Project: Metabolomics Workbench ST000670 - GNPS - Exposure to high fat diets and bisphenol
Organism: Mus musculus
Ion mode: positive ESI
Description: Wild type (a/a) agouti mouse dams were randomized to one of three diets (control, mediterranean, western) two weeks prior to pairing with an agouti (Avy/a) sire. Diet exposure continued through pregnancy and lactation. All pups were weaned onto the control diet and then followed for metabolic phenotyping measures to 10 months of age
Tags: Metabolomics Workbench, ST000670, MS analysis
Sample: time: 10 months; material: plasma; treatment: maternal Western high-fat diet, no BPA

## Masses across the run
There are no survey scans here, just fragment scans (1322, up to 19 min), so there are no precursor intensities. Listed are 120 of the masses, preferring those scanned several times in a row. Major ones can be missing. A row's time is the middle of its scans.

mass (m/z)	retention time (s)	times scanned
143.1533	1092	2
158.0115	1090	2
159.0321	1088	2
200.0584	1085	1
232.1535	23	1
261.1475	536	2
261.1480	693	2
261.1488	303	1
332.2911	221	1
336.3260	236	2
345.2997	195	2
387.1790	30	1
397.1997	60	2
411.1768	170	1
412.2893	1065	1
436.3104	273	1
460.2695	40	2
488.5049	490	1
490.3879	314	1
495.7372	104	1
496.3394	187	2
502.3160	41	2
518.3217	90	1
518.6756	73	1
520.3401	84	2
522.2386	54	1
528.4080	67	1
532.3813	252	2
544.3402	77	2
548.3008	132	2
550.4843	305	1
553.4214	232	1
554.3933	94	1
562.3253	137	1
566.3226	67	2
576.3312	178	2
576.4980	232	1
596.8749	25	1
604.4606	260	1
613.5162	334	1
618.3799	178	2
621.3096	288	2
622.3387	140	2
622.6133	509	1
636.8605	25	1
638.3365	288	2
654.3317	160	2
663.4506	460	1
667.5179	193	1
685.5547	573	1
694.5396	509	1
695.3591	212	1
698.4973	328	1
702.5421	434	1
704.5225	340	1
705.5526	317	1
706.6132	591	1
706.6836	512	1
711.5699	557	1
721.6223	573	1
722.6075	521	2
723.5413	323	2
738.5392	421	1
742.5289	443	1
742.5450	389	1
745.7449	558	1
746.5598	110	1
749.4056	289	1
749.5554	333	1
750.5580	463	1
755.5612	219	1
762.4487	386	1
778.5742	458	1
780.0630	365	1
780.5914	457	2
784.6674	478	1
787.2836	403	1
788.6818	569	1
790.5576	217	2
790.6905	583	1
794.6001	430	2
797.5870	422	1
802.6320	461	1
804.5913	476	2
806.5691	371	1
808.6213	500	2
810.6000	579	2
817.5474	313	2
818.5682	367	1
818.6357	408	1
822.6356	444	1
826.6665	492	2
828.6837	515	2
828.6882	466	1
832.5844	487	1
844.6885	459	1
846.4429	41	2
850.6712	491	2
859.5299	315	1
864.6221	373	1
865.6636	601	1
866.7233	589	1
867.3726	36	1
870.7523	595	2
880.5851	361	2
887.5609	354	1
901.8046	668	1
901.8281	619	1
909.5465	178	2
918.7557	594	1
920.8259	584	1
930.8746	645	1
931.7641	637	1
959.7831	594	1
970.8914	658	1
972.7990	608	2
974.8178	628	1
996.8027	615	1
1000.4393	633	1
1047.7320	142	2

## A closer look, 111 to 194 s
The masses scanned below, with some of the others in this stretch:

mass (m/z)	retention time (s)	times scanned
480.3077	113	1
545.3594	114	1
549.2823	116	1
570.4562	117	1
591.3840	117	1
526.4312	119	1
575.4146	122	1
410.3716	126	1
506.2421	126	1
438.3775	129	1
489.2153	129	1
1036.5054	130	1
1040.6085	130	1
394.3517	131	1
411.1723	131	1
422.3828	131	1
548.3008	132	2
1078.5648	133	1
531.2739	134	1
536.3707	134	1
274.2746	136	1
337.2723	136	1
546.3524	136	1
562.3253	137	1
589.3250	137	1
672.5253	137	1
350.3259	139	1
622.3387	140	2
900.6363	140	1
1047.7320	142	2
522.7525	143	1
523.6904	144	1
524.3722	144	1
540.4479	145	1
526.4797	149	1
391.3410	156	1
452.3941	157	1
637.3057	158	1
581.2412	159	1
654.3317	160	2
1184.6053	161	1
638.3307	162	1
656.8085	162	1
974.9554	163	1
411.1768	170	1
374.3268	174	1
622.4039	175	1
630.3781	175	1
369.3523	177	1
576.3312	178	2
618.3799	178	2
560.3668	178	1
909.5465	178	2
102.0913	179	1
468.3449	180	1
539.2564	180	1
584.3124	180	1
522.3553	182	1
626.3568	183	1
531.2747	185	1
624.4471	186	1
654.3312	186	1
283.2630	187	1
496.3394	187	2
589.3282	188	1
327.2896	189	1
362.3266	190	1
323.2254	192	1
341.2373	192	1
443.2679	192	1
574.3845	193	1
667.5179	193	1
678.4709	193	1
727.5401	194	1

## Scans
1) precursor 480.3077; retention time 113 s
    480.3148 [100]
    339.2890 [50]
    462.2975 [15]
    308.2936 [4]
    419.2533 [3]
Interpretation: LPE 18:1, C23H46NO7P, [M+H]+; lysophosphatidylethanolamine by its class-specific fragments.
Peak assignments:
462.2975 = C23H45NO6P+ (loss of H2O)
419.2533 = C21H40O6P+ (loss of C2H7NO)
339.2890 = C21H39O3+ (loss of C2H8NO4P)
308.2936 = C20H38NO+ (loss of C3H9O6P)

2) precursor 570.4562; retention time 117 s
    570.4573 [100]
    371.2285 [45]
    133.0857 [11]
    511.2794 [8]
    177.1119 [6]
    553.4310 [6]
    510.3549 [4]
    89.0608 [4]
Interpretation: C29H64NO9+; most likely C29H60O9 as [M+NH4]+. No structure assigned. (p = 0.96). Class: Organooxygen compounds.
Chance of each structure for C29H60O9 [M+NH4]+:
CCCCCCCCCCCC(C)OCCOCCOCCOCCOCCOCCOCCOCCO (0.23)
CCCCCCCCCCCCCOCCOCCOCCOCCOCCOCCOCCOCCO (0.06)
CCCCCCC(CCCCCC)OCCOCCOCCOCCOCCOCCOCCOCCO (in silico) (0.03)
something else (0.68)
Peak assignments:
570.4573 = C29H64NO9+ precursor
553.4310 = C29H61O9+ (loss of NH3)
371.2285 = C16H35O9+ (loss of C13H29N)
177.1119 = C8H17O4+
133.0857 = C6H13O3+

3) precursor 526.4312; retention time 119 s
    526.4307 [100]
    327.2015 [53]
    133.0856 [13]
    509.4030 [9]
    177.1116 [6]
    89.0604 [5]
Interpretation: C27H60NO8+; most likely C27H56O8 as [M+NH4]+. No structure assigned. (p = 0.92). Class: Organooxygen compounds.
Peak assignments:
526.4307 = C27H60NO8+ precursor
509.4030 = C27H57O8+ (loss of NH3)
327.2015 = C14H31O8+ (loss of C13H29N)

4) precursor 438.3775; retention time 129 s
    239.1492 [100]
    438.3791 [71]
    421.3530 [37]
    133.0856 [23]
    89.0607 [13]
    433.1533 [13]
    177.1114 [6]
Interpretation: C23H52NO6+; most likely C23H48O6 as [M+NH4]+. No structure assigned. (p = 0.98). Class: Organooxygen compounds.
Chance of each structure for C23H48O6 [M+NH4]+:
2-[2-[2-[2-(2-tridecoxyethoxy)ethoxy]ethoxy]ethoxy]ethanol, CCCCCCCCCCCCCOCCOCCOCCOCCOCCO (0.16)
CCCCCCCCCCCC(C)OCCOCCOCCOCCOCCO (in silico) (0.06)
something else (0.78)
Peak assignments:
438.3791 = C23H52NO6+ precursor
421.3530 = C23H49O6+ (loss of NH3)
239.1492 = C10H23O6+ (loss of C13H29N)

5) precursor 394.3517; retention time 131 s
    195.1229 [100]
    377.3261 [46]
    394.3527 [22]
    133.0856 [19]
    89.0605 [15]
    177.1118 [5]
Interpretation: C21H48NO5+; most likely C21H44O5 as [M+NH4]+. No structure assigned. (p = 0.95). Class: Organooxygen compounds.
Chance of each structure for C21H44O5 [M+NH4]+:
2-[2-[2-(2-tridecoxyethoxy)ethoxy]ethoxy]ethanol, CCCCCCCCCCCCCOCCOCCOCCOCCO (0.26)
2-[2-[2-[2-(11-methyldodecoxy)ethoxy]ethoxy]ethoxy]ethanol, CC(C)CCCCCCCCCCOCCOCCOCCOCCO (0.03)
something else (0.71)
Peak assignments:
394.3527 = C21H48NO5+ precursor
377.3261 = C21H45O5+ (loss of NH3)
195.1229 = C8H19O5+ (loss of C13H29N)

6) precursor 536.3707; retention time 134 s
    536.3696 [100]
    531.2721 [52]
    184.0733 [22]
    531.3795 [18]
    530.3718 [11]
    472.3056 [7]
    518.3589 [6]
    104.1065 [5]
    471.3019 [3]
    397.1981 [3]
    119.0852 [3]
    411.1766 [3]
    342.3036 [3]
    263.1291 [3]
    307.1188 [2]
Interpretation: Lipid: LPC 19:1 (C27H54NO7P, [M+H]+). The chain is known only by its carbons and double bonds.
Peak assignments:
536.3696 = C27H55NO7P+ precursor
518.3589 = C27H53NO6P+ (loss of H2O)
263.1291 = C15H19O4+
184.0733 = C5H15NO4P+
119.0852 = C9H11+
104.1065 = C5H14NO+

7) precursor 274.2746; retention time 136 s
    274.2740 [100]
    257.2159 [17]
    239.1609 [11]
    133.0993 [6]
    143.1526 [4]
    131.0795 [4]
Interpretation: Tentative composition C16H36NO2+.

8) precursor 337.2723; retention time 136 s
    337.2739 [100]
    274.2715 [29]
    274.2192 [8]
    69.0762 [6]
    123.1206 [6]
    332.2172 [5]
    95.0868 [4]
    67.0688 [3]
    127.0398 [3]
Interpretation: Composition C21H37O3+; not identified further. A better scan would help confirm this.

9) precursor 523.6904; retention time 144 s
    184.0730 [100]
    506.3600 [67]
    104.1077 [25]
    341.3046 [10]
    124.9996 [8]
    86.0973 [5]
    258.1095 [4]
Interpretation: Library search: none. No formula scored well. Low-mass fragments fit 104.1077 C5H14NO+, 86.0973 C5H12N+. Often a marker: 104.1077 (choline); isomers are possible.

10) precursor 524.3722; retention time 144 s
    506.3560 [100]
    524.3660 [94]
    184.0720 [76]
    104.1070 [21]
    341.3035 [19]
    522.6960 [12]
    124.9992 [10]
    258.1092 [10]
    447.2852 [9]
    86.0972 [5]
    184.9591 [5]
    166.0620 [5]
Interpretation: Level 3: LPC 18:0 | C26H54NO7P | [M+H]+. The spectrum gives chain length, not branching or attachment site.
Peak assignments:
524.3660 = C26H55NO7P+ precursor
447.2852 = C23H44O6P+
341.3035 = C21H41O3+ (loss of C5H14NO4P)
258.1092 = C8H21NO6P+
184.0720 = C5H15NO4P+
166.0620 = C5H13NO3P+
124.9992 = C2H6O4P+
104.1070 = C5H14NO+
86.0972 = C5H12N+

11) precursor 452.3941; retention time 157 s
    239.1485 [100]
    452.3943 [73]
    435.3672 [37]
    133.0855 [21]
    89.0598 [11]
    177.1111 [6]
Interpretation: C24H54NO6+; most likely C24H50O6 as [M+NH4]+. No structure assigned. (p = 0.98). Class: Organooxygen compounds.
Chance of each structure for C24H50O6 [M+NH4]+:
CCCCCCCCCCCCCCOCCOCCOCCOCCOCCO (0.43)
CCCCCCCCCCCCC(C)OCCOCCOCCOCCOCCO (in silico) (0.05)
something else (0.52)
Peak assignments:
452.3943 = C24H54NO6+ precursor
435.3672 = C24H51O6+ (loss of NH3)
239.1485 = C10H23O6+

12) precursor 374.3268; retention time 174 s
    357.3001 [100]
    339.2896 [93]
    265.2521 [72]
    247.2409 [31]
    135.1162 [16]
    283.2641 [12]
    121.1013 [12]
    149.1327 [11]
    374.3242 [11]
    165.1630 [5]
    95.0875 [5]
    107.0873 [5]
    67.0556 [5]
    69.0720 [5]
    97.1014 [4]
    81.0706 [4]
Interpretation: Lipid MG 18:1 (C21H40O4, [M+NH4]+); chains and positions are not fixed. (p = 0.91).
Peak assignments:
374.3242 = C21H44NO4+ precursor
357.3001 = C21H41O4+ (loss of NH3)
339.2896 = C21H39O3+ (loss of H2O + NH3)
283.2641 = C18H35O2+ (loss of C3H9NO2)
265.2521 = C18H33O+
247.2409 = C18H31+
165.1630 = C12H21+
149.1327 = C11H17+
135.1162 = C10H15+
121.1013 = C9H13+
97.1014 = C7H13+
81.0706 = C6H9+

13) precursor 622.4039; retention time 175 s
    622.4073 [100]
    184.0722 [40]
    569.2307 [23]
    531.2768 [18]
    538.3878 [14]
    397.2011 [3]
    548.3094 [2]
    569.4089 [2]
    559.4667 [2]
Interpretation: Likely the lipid PC 23:1;O (C31H60NO9P, [M+H]+). A better scan would help confirm this. (p = 0.75).
Peak assignments:
622.4073 = C31H61NO9P+ precursor
538.3878 = C27H57NO7P+ (loss of C4H4O2)
184.0722 = C5H15NO4P+

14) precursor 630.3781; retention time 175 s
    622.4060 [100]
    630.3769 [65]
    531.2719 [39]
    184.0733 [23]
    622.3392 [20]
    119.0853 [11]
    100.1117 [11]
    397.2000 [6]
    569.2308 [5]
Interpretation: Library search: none. No formula scored well. Low-mass fragments fit 119.0853 C9H11+, 100.1117 C6H14N+.

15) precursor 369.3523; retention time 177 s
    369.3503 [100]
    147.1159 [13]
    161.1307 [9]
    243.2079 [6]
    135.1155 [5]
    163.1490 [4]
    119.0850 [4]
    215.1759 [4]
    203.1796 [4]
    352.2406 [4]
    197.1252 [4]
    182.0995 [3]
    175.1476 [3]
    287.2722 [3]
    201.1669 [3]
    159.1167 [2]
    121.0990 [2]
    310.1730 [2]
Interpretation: Composition C27H45+; not identified further.

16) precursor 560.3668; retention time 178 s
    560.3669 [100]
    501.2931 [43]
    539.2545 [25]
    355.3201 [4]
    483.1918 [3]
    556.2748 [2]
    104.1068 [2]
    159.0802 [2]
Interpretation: C27H56NNaO7P+; most likely C27H56NO7P as [M+Na]+. No structure assigned. (p = 0.91).
Peak assignments:
560.3669 = C27H56NNaO7P+ precursor
501.2931 = C24H47NaO7P+ (loss of C3H9N)
355.3201 = C22H43O3+
159.0802 = C11H11O+
104.1068 = C5H14NO+

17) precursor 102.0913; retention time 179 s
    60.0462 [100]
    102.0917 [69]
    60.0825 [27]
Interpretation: Tentative composition C5H12NO+.

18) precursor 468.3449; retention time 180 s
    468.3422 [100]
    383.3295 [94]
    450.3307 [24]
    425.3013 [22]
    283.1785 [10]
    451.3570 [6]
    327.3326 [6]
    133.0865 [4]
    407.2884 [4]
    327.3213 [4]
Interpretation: Composition C23H51NO6P+; not identified further. A better scan would help confirm this.

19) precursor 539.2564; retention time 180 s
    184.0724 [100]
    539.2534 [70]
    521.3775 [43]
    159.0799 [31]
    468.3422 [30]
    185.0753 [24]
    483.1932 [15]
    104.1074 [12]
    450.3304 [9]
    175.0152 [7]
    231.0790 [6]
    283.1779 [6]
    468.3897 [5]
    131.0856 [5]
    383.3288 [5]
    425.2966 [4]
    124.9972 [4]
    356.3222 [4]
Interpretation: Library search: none. No formula scored well. Losses from the precursor: C4H8 to 483.1932. Low-mass fragments fit 131.0856 C10H11+, 104.1074 C5H14NO+.

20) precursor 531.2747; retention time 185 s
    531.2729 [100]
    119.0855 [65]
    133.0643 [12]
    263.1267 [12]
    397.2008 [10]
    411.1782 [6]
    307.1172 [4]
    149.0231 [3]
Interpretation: Tentative composition C33H39O6+. Another ion of the same compound would help confirm this. (p = 0.80).
Peak assignments:
531.2729 = C33H39O6+ precursor
411.1782 = C24H27O6+ (loss of C9H12)
397.2008 = C24H29O5+ (loss of C9H10O)
307.1172 = C16H19O6+
263.1267 = C15H19O4+
149.0231 = C8H5O3+
133.0643 = C9H9O+
119.0855 = C9H11+

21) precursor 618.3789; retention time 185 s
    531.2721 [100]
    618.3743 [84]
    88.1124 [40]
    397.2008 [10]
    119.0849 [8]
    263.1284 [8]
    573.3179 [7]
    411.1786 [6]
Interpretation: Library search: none. Candidate ion formulas, none certain: C38H52NO6+ 0.22. Low-mass fragments fit 119.0849 C9H11+, 88.1124 C5H14N+.

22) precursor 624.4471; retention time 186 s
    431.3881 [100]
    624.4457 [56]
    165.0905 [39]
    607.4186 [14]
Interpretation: C35H62NO8+; most likely C35H58O8 as [M+NH4]+. No structure assigned. (p = 1.00). Class: Prenol lipids.
Chance of each structure for C35H58O8 [M+NH4]+:
Cc1c(C)c2c(c(C)c1OC1OC(C(=O)O)C(O)C(O)C1O)CCC(C)(CCCC(C)CCCC(C)CCCC(C)C)O2 (in silico) (0.23)
something else (0.77)
Peak assignments:
624.4457 = C35H62NO8+ precursor
607.4186 = C35H59O8+ (loss of NH3)
431.3881 = C29H51O2+ (loss of C6H11NO6)
165.0905 = C10H13O2+

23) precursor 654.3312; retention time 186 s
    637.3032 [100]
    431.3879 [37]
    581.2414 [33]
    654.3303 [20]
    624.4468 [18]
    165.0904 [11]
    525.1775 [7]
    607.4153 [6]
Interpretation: Tentatively CC(C)(C)c1ccc(OP2(=O)OCC3(CO2)COP(=O)(Oc2ccc(C(C)(C)C)cc2C(C)(C)C)OC3)c(C(C)(C)C)c1 (C33H50O8P2, [M+NH4]+). A better scan would help confirm this. (p = 0.58).
Chance of each structure for C33H50O8P2 [M+NH4]+:
CC(C)(C)c1ccc(OP2(=O)OCC3(CO2)COP(=O)(Oc2ccc(C(C)(C)C)cc2C(C)(C)C)OC3)c(C(C)(C)C)c1 (0.58)
something else (0.42)
Peak assignments:
654.3303 = C33H54NO8P2+ precursor
637.3032 = C33H51O8P2+ (loss of NH3)
581.2414 = C29H43O8P2+ (loss of C4H11N)
525.1775 = C25H35O8P2+ (loss of C8H19N)
431.3879 = C29H51O2+
165.0904 = C10H13O2+

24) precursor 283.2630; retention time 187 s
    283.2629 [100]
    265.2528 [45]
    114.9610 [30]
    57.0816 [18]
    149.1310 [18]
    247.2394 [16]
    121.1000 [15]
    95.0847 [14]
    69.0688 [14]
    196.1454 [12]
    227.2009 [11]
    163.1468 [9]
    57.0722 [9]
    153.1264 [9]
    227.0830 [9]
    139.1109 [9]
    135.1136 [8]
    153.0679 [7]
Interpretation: Composition C18H35O2+; not identified further.

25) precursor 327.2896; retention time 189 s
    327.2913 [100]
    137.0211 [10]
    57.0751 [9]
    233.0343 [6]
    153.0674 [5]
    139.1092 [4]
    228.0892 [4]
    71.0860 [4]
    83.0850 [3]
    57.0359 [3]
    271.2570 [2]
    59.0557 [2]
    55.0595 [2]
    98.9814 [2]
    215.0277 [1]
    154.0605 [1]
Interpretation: Composition C20H39O3+; not identified further. A better scan would help confirm this.

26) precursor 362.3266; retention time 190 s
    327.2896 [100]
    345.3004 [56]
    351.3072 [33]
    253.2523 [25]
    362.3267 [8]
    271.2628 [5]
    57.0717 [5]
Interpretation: Likely the lipid MG 17:0 (C20H40O4, [M+NH4]+). (p = 0.82).
Peak assignments:
362.3267 = C20H44NO4+ precursor
345.3004 = C20H41O4+ (loss of NH3)
327.2896 = C20H39O3+ (loss of H2O + NH3)
271.2628 = C17H35O2+ (loss of C3H9NO2)
253.2523 = C17H33O+

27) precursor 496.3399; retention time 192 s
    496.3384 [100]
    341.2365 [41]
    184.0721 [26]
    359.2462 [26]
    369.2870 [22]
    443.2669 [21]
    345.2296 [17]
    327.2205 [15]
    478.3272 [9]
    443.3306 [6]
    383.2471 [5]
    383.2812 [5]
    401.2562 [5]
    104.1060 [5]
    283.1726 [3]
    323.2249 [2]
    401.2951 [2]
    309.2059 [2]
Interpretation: Fragments are those of a lysophosphatidylcholine. Mass fits LPC 16:0, C24H50NO7P, as [M+H]+.
Peak assignments:
496.3384 = C24H51NO7P+ precursor
478.3272 = C24H49NO6P+ (loss of H2O)
184.0721 = C5H15NO4P+
104.1060 = C5H14NO+

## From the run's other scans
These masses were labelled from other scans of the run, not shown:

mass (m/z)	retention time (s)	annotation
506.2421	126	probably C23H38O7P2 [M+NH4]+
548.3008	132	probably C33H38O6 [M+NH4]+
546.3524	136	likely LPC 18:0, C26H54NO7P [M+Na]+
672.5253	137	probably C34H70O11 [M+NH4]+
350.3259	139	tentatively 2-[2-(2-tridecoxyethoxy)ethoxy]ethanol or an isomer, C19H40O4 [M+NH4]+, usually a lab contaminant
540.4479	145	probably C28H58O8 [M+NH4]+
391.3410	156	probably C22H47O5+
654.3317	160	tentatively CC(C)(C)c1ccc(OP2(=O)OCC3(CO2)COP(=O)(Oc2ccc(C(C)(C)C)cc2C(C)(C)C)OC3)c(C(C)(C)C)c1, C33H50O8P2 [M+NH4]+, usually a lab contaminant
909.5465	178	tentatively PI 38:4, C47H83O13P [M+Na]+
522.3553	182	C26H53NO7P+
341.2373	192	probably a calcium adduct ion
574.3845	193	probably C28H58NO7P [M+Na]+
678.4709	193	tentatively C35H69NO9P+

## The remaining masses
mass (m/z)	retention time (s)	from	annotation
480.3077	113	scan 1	LPE 18:1, C23H46NO7P [M+H]+
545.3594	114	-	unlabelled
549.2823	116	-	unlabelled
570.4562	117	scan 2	probably C29H60O9 [M+NH4]+
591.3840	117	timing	probably [M+K]+ of the molecule that gives 570.4562 (C29H60O9)
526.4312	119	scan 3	probably C27H56O8 [M+NH4]+
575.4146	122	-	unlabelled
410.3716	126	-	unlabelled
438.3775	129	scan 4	probably C23H48O6 [M+NH4]+
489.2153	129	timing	probably [M+H]+ of the molecule that gives 506.2421 (C23H38O7P2)
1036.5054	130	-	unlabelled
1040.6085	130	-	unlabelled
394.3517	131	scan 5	probably C21H44O5 [M+NH4]+
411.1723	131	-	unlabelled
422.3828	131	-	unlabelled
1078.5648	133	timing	probably [2M+NH4]+ of the molecule that gives 548.3008 (C33H38O6)
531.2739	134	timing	probably [M+H]+ of the molecule that gives 548.3008 (C33H38O6)
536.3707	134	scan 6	LPC 19:1, C27H54NO7P [M+H]+
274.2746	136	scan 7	tentatively C16H36NO2+
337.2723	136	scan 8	probably C21H37O3+
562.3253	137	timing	probably [M+K]+ of the molecule that gives 546.3524 (likely LPC 18:0)
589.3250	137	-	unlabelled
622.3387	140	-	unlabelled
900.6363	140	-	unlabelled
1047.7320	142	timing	probably [2M+H]+ of the molecule that gives 524.3722 (LPC 18:0)
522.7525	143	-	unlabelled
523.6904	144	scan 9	unlabelled
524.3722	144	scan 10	LPC 18:0, C26H54NO7P [M+H]+
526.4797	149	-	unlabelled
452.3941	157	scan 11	probably C24H50O6 [M+NH4]+
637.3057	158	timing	probably [M+H]+ of the molecule that gives 654.3317 (C33H50O8P2), usually a lab contaminant
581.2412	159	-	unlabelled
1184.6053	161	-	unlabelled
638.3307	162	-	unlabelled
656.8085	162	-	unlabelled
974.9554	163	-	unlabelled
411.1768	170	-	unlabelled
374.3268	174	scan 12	MG 18:1, C21H40O4 [M+NH4]+
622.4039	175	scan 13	likely PC 23:1;O, C31H60NO9P [M+H]+
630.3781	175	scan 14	unlabelled
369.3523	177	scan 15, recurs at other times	probably C27H45+ (perhaps background, or a peak's tail)
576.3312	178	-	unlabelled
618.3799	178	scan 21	unlabelled
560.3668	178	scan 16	probably C27H56NO7P [M+Na]+
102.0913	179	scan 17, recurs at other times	tentatively C5H12NO+ (perhaps background, or a peak's tail)
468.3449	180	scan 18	probably C23H51NO6P+
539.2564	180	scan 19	unlabelled
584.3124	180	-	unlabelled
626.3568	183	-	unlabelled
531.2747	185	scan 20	tentatively C33H39O6+
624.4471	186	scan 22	probably C35H58O8 [M+NH4]+
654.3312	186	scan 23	tentatively CC(C)(C)c1ccc(OP2(=O)OCC3(CO2)COP(=O)(Oc2ccc(C(C)(C)C)cc2C(C)(C)C)OC3)c(C(C)(C)C)c1, C33H50O8P2 [M+NH4]+, usually a lab contaminant
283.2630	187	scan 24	probably C18H35O2+
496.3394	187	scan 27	LPC 16:0, C24H50NO7P [M+H]+
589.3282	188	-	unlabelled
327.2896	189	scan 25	probably C20H39O3+
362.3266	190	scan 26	likely MG 17:0, C20H40O4 [M+NH4]+
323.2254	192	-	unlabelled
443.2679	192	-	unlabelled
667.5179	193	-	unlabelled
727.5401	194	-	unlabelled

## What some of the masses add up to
- At 117 s, 2 masses probably come from one molecule, C29H60O9: 570.4562 [M+NH4]+ and 591.3840 [M+K]+.
- At 126 s, 2 masses probably come from one molecule, C23H38O7P2: 506.2421 [M+NH4]+ and 489.2153 [M+H]+.
- At 132 s, 3 masses probably come from one molecule, C33H38O6: 548.3008 [M+NH4]+, 531.2739 [M+H]+ and 1078.5648 [2M+NH4]+.
- At 136 s, 2 masses probably come from one molecule, likely LPC 18:0 (C26H54NO7P): 546.3524 [M+Na]+ and 562.3253 [M+K]+.
- At 144 s, 2 masses probably come from one molecule, LPC 18:0 (C26H54NO7P): 524.3722 [M+H]+ and 1047.7320 [2M+H]+.
- At 160 s, 2 masses probably come from one molecule, tentatively CC(C)(C)c1ccc(OP2(=O)OCC3(CO2)COP(=O)(Oc2ccc(C(C)(C)C)cc2C(C)(C)C)OC3)c(C(C)(C)C)c1 (C33H50O8P2), usually a lab contaminant: 654.3317 [M+NH4]+ and 637.3057 [M+H]+.